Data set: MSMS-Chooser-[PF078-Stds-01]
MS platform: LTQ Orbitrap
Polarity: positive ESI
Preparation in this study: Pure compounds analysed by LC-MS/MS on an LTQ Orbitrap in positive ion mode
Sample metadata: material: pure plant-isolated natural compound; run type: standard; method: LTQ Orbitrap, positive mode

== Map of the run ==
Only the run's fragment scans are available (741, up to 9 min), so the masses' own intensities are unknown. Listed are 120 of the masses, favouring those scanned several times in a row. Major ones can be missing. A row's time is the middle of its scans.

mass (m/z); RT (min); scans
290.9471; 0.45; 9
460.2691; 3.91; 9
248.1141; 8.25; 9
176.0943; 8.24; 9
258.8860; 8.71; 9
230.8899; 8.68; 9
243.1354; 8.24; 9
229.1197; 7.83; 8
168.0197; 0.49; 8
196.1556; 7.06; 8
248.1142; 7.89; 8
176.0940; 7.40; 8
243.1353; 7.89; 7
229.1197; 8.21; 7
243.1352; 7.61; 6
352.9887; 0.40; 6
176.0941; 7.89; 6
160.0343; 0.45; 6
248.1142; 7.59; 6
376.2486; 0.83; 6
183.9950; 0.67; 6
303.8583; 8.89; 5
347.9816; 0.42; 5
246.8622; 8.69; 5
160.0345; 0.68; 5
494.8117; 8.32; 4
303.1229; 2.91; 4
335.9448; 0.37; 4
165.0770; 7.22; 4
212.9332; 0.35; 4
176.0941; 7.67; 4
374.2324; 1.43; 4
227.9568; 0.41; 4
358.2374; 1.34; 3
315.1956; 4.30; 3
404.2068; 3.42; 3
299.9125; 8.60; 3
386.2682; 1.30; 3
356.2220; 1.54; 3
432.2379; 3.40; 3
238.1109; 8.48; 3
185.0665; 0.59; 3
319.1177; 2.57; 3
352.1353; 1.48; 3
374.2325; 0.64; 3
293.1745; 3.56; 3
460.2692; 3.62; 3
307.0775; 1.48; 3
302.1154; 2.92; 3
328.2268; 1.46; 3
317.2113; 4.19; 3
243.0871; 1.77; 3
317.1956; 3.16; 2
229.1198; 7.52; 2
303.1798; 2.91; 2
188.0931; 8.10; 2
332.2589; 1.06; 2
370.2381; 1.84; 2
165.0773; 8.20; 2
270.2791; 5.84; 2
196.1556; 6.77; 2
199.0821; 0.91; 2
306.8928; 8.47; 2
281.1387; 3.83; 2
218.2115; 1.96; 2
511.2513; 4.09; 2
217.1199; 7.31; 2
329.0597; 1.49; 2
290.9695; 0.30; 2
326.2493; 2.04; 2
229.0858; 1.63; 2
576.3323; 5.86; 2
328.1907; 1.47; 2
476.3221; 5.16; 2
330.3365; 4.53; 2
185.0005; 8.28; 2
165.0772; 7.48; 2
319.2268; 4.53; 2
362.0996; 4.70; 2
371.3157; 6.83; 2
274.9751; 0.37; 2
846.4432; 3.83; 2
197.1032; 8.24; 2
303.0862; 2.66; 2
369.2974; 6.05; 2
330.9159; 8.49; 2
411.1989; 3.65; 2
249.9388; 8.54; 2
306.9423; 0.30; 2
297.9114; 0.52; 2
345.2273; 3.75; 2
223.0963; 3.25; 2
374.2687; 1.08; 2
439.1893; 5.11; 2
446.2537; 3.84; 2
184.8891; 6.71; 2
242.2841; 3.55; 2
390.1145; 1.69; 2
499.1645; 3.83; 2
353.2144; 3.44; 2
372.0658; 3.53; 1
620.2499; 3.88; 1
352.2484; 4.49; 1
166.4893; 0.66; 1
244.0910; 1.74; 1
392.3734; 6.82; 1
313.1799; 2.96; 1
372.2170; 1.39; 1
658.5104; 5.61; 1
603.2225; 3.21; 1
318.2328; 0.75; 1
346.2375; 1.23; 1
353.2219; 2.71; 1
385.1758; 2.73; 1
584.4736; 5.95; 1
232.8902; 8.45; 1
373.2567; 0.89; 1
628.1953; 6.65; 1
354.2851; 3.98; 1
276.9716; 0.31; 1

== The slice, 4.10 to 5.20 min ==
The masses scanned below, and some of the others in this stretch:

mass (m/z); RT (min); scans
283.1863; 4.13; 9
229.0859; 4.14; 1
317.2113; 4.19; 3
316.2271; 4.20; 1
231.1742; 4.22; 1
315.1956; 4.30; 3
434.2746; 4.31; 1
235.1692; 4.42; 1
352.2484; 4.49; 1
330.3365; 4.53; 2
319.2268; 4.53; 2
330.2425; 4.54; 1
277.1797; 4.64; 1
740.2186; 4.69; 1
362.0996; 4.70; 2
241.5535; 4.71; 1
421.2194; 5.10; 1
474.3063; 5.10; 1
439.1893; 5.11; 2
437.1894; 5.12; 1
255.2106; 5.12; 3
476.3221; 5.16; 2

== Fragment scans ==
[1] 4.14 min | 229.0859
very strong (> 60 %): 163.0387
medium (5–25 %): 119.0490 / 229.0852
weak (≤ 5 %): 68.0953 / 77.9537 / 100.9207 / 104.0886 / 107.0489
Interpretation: Ion C14H13O3+, likely [M+H]+ of C14H12O3; structure open. Class: Coumarins and derivatives.
Fragment ions:
- 229.0852 C14H13O3+ precursor
- 163.0387 C9H7O3+
- 119.0490 C8H7O+
Chance of each structure for C14H12O3 [M+H]+:
- 7-(2-methylbut-3-yn-2-yloxy)chromen-2-one, C#CC(C)(C)Oc1ccc2ccc(=O)oc2c1 (9%)
- 7-(3-methylbuta-1,2-dienoxy)chromen-2-one, CC(C)=C=COc1ccc2ccc(=O)oc2c1 (5%)
- none of these (86%)

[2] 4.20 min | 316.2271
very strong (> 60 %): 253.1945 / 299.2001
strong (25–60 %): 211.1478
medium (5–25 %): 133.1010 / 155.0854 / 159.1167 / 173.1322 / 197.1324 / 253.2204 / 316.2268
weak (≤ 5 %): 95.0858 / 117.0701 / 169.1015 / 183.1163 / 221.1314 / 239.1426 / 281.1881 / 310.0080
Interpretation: Ion formula C20H30NO2+; adduct and structure open.
Fragment ions:
- 316.2268 C20H30NO2+ precursor
- 299.2001 C20H27O2+
- 281.1881 C20H25O+
- 253.1945 C19H25+
- 221.1314 C17H17+
- 211.1478 C16H19+
- 197.1324 C15H17+
- 173.1322 C13H17+
- 159.1167 C12H15+
- 155.0854 C12H11+
- 133.1010 C10H13+

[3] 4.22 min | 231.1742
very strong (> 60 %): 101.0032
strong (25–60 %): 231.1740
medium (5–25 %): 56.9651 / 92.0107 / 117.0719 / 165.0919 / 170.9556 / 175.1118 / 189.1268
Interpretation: Losses from the precursor: C3H6 to 189.1268, C4H8 to 175.1118.

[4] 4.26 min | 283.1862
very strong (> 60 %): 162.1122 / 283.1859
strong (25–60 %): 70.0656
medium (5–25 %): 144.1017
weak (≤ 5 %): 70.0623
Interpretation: Ion C11H27N2O6+, likely [M+H]+ of C11H26N2O6; structure open.
Fragment ions:
- 283.1859 C11H27N2O6+ precursor
- 162.1122 C7H16NO3+
- 144.1017 C7H14NO2+
- 70.0656 C4H8N+
Chance of each structure for C11H26N2O6 [M+H]+:
- Bis-tris propane, OCC(CO)(CO)NCCCNC(CO)(CO)CO (30%)
- OCC(O)C(O)CNCCCNCC(O)C(O)CO (in silico) (4%)
- CCC(N(CO)C(CO)CO)N(CO)C(CO)CO (4%)
- none of these (62%)

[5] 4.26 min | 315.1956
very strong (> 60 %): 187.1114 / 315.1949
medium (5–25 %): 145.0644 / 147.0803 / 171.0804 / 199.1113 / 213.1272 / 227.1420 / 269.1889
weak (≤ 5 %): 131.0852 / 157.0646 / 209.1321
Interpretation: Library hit: 1,4a-dimethyl-9-oxo-7-propan-2-yl-3,4,10,10a-tetrahydro-2H-phenanthrene-1-carboxylic acid; C20H26O3; [M+H]+; CC(C)c1ccc2c(c1)C(=O)CC1C(C)(C(=O)O)CCCC21C. Class: Prenol lipids.
Fragment ions:
- 315.1949 C20H27O3+ precursor
- 269.1889 C19H25O+
- 227.1420 C16H19O+
- 213.1272 C15H17O+
- 209.1321 C16H17+
- 199.1113 C14H15O+
- 187.1114 C13H15O+
- 171.0804 C12H11O+
- 157.0646 C11H9O+
- 147.0803 C10H11O+
- 145.0644 C10H9O+
- 131.0852 C10H11+

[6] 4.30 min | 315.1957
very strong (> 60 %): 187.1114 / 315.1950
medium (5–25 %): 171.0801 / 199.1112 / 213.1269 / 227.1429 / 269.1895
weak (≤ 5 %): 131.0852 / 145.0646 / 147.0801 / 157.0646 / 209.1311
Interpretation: 1,4a-dimethyl-9-oxo-7-propan-2-yl-3,4,10,10a-tetrahydro-2H-phenanthrene-1-carboxylic acid, C20H26O3, [M+H]+, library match (level 2). SMILES C1(=O)CC2C(C)(C(=O)O)CCCC2(C)c2ccc(C(C)C)cc21. Class: Prenol lipids.
Fragment ions:
- 315.1950 C20H27O3+ precursor
- 269.1895 C19H25O+
- 227.1429 C16H19O+
- 213.1269 C15H17O+
- 209.1311 C16H17+
- 199.1112 C14H15O+
- 187.1114 C13H15O+
- 171.0801 C12H11O+
- 147.0801 C10H11O+
- 145.0646 C10H9O+
- 131.0852 C10H11+

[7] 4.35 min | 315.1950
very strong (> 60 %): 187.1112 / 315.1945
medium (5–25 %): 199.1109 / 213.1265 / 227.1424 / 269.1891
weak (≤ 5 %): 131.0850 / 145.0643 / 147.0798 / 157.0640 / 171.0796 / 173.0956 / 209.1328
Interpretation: C20H26O3, seen as [M+H]+. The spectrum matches 1,4a-dimethyl-9-oxo-7-propan-2-yl-3,4,10,10a-tetrahydro-2H-phenanthrene-1-carboxylic acid, CC(C)c1ccc2c(c1)C(=O)CC1C(C)(C(=O)O)CCCC21C (MSI level 2). (Prenol lipids).
Fragment ions:
- 315.1945 C20H27O3+ precursor
- 269.1891 C19H25O+
- 227.1424 C16H19O+
- 213.1265 C15H17O+
- 209.1328 C16H17+
- 199.1109 C14H15O+
- 187.1112 C13H15O+
- 173.0956 C12H13O+
- 171.0796 C12H11O+
- 147.0798 C10H11O+
- 145.0643 C10H9O+
- 131.0850 C10H11+

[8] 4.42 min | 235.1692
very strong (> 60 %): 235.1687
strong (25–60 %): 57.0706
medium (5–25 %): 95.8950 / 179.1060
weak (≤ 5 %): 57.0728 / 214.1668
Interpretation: [M+H]+ of C15H22O2; a weak lead is 3,5-Ditert-butyl-4-hydroxybenzaldehyde, CC(C)(C)c1cc(C=O)cc(C(C)(C)C)c1O or something close to it.
Fragment ions:
- 235.1687 C15H23O2+ precursor
- 179.1060 C11H15O2+
- 57.0706 C4H9+
Chance of each structure for C15H22O2 [M+H]+:
- 3,5-Ditert-butyl-4-hydroxybenzaldehyde, CC(C)(C)c1cc(C=O)cc(C(C)(C)C)c1O (43%)
- 3,5-Di-tert-butylsalicylaldehyde, CC(C)(C)c1cc(C=O)c(O)c(C(C)(C)C)c1 (6%)
- none of these (51%)

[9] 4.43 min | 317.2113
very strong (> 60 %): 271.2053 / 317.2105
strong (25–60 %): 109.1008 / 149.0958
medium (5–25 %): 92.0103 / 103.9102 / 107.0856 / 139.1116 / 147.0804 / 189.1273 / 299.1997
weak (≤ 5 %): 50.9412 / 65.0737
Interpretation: Ion formula C20H29O3+; adduct and structure open.
Fragment ions:
- 317.2105 C20H29O3+ precursor
- 299.1997 C20H27O2+
- 271.2053 C19H27O+
- 189.1273 C13H17O+
- 149.0958 C10H13O+
- 147.0804 C10H11O+
- 139.1116 C9H15O+
- 109.1008 C8H13+
- 107.0856 C8H11+

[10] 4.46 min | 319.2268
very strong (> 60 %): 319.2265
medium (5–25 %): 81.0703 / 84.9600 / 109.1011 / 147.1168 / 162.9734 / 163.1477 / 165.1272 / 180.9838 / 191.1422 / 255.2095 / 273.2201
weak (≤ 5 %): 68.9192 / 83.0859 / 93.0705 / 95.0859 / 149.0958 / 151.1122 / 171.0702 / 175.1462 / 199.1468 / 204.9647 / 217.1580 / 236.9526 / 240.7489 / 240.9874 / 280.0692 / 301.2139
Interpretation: Ion formula C20H31O3+; adduct and structure open.
Fragment ions:
- 319.2265 C20H31O3+ precursor
- 273.2201 C19H29O+
- 255.2095 C19H27+
- 217.1580 C15H21O+
- 199.1468 C15H19+
- 191.1422 C13H19O+
- 165.1272 C11H17O+
- 163.1477 C12H19+
- 151.1122 C10H15O+
- 149.0958 C10H13O+
- 147.1168 C11H15+
- 109.1011 C8H13+
- 95.0859 C7H11+
- 93.0705 C7H9+
- 83.0859 C6H11+
- 81.0703 C6H9+

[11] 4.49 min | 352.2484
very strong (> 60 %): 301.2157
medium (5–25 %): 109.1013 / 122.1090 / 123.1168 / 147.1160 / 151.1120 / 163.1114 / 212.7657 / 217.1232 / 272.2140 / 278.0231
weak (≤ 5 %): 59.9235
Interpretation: Ion C20H34NO4+, likely [M+NH4]+ of C20H30O4; structure open.

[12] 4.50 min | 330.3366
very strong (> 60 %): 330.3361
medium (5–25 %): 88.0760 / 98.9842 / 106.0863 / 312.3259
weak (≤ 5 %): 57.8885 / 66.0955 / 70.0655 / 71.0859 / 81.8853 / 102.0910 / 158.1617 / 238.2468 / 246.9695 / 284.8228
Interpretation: Ion formula C20H44NO2+; adduct and structure open.
Fragment ions:
- 330.3361 C20H44NO2+ precursor
- 312.3259 C20H42NO+
- 71.0859 C5H11+

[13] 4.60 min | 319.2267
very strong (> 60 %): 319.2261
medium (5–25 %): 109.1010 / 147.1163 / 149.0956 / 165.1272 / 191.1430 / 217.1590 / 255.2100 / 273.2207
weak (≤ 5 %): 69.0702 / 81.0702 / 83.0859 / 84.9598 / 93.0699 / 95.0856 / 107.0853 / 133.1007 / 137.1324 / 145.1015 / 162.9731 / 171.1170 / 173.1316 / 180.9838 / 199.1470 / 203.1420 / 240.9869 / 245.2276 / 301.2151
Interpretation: Ion C20H31O3+, likely [M+H]+ of C20H30O3; structure open. Class: Prenol lipids.
Fragment ions:
- 319.2261 C20H31O3+ precursor
- 301.2151 C20H29O2+
- 273.2207 C19H29O+
- 255.2100 C19H27+
- 245.2276 C18H29+
- 217.1590 C15H21O+
- 203.1420 C14H19O+
- 199.1470 C15H19+
- 191.1430 C13H19O+
- 173.1316 C13H17+
- 171.1170 C13H15+
- 165.1272 C11H17O+
- 149.0956 C10H13O+
- 147.1163 C11H15+
- 145.1015 C11H13+
- 137.1324 C10H17+
- 133.1007 C10H13+
- 109.1010 C8H13+
- 107.0853 C8H11+
- 95.0856 C7H11+
- 93.0699 C7H9+
- 83.0859 C6H11+
- 81.0702 C6H9+
- 69.0702 C5H9+

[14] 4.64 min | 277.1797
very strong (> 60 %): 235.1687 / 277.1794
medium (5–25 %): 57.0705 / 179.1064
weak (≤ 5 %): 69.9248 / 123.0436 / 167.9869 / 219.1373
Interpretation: [M+H]+ of C17H24O3; a weak lead is (2,6-ditert-butyl-4-formylphenyl) acetate, CC(=O)Oc1c(C(C)(C)C)cc(C=O)cc1C(C)(C)C or something close to it.
Fragment ions:
- 277.1794 C17H25O3+ precursor
- 235.1687 C15H23O2+
- 179.1064 C11H15O2+
- 57.0705 C4H9+
Chance of each structure for C17H24O3 [M+H]+:
- (2,6-ditert-butyl-4-formylphenyl) acetate, CC(=O)Oc1c(C(C)(C)C)cc(C=O)cc1C(C)(C)C (38%)
- (2,4-ditert-butyl-6-formylphenyl) acetate, CC(=O)Oc1c(C=O)cc(C(C)(C)C)cc1C(C)(C)C (5%)
- (3,6-ditert-butyl-2-formylphenyl) acetate, CC(=O)Oc1c(C(C)(C)C)ccc(C(C)(C)C)c1C=O (3%)
- CC(=O)OC=C1C=C(C(C)(C)C)C(=O)C(C(C)(C)C)=C1 (3%)
- none of these (51%)

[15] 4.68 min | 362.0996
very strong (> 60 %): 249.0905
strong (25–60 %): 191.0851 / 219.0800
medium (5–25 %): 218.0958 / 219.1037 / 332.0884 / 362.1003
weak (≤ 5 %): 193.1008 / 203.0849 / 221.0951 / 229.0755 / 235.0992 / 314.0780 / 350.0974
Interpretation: Losses from the precursor: CH2O to 332.0884. Candidate ion formulas, none certain: C17H20N3O2S2+, score 0.63; C19H17NNaO5+, score 0.14. The first would be C17H19N3O2S2 as [M+H]+. Assuming C17H20N3O2S2+: assigned product ions: 332.0884 C16H18N3OS2+, 314.0780 C16H16N3S2+, 219.0800 C16H11O+.

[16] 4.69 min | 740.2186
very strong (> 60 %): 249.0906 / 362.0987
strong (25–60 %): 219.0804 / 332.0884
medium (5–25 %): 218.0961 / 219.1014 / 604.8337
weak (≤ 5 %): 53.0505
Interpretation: Candidate ion formulas, none certain: C36H38NO16+, score 0.24.

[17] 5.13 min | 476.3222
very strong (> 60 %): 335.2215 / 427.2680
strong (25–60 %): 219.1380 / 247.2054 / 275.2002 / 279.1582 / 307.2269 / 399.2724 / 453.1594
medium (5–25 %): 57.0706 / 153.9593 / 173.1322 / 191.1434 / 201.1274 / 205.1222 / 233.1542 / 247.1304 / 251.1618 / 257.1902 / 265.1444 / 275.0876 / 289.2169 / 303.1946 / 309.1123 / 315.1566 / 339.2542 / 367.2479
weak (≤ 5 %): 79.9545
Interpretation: Low-mass fragments fit 173.1322 C13H17+, 57.0706 C4H9+.

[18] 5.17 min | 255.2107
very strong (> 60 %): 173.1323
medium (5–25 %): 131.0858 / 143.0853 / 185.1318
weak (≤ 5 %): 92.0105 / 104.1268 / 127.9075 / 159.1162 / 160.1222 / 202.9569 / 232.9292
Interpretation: Ion formula C19H27+; adduct and structure open.
Fragment ions:
- 185.1318 C14H17+
- 173.1323 C13H17+
- 143.0853 C11H11+
- 131.0858 C10H11+

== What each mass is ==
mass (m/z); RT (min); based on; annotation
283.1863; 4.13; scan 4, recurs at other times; probably C11H26N2O6 [M+H]+ (perhaps background, or a peak's tail)
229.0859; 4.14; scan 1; probably C14H12O3 [M+H]+
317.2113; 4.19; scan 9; C20H29O3+
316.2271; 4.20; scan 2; C20H30NO2+
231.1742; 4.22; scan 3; unknown
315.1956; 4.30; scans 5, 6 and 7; putatively 1,4a-dimethyl-9-oxo-7-propan-2-yl-3,4,10,10a-tetrahydro-2H-phenanthrene-1-carboxylic acid, C20H26O3 [M+H]+
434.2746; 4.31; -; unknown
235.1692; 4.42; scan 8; tentatively 3,5-Ditert-butyl-4-hydroxybenzaldehyde or an isomer, C15H22O2 [M+H]+, usually a lab contaminant
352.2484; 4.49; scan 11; probably C20H30O4 [M+NH4]+
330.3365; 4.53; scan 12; C20H44NO2+
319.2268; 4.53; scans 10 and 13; probably C20H30O3 [M+H]+
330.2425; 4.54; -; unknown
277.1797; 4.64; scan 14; tentatively (2,6-ditert-butyl-4-formylphenyl) acetate or an isomer, C17H24O3 [M+H]+, usually a lab contaminant
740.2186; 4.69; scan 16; unknown
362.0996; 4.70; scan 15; unknown
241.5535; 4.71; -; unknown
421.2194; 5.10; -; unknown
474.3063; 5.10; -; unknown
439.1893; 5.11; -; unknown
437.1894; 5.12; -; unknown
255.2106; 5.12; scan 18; C19H27+
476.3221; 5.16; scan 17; unknown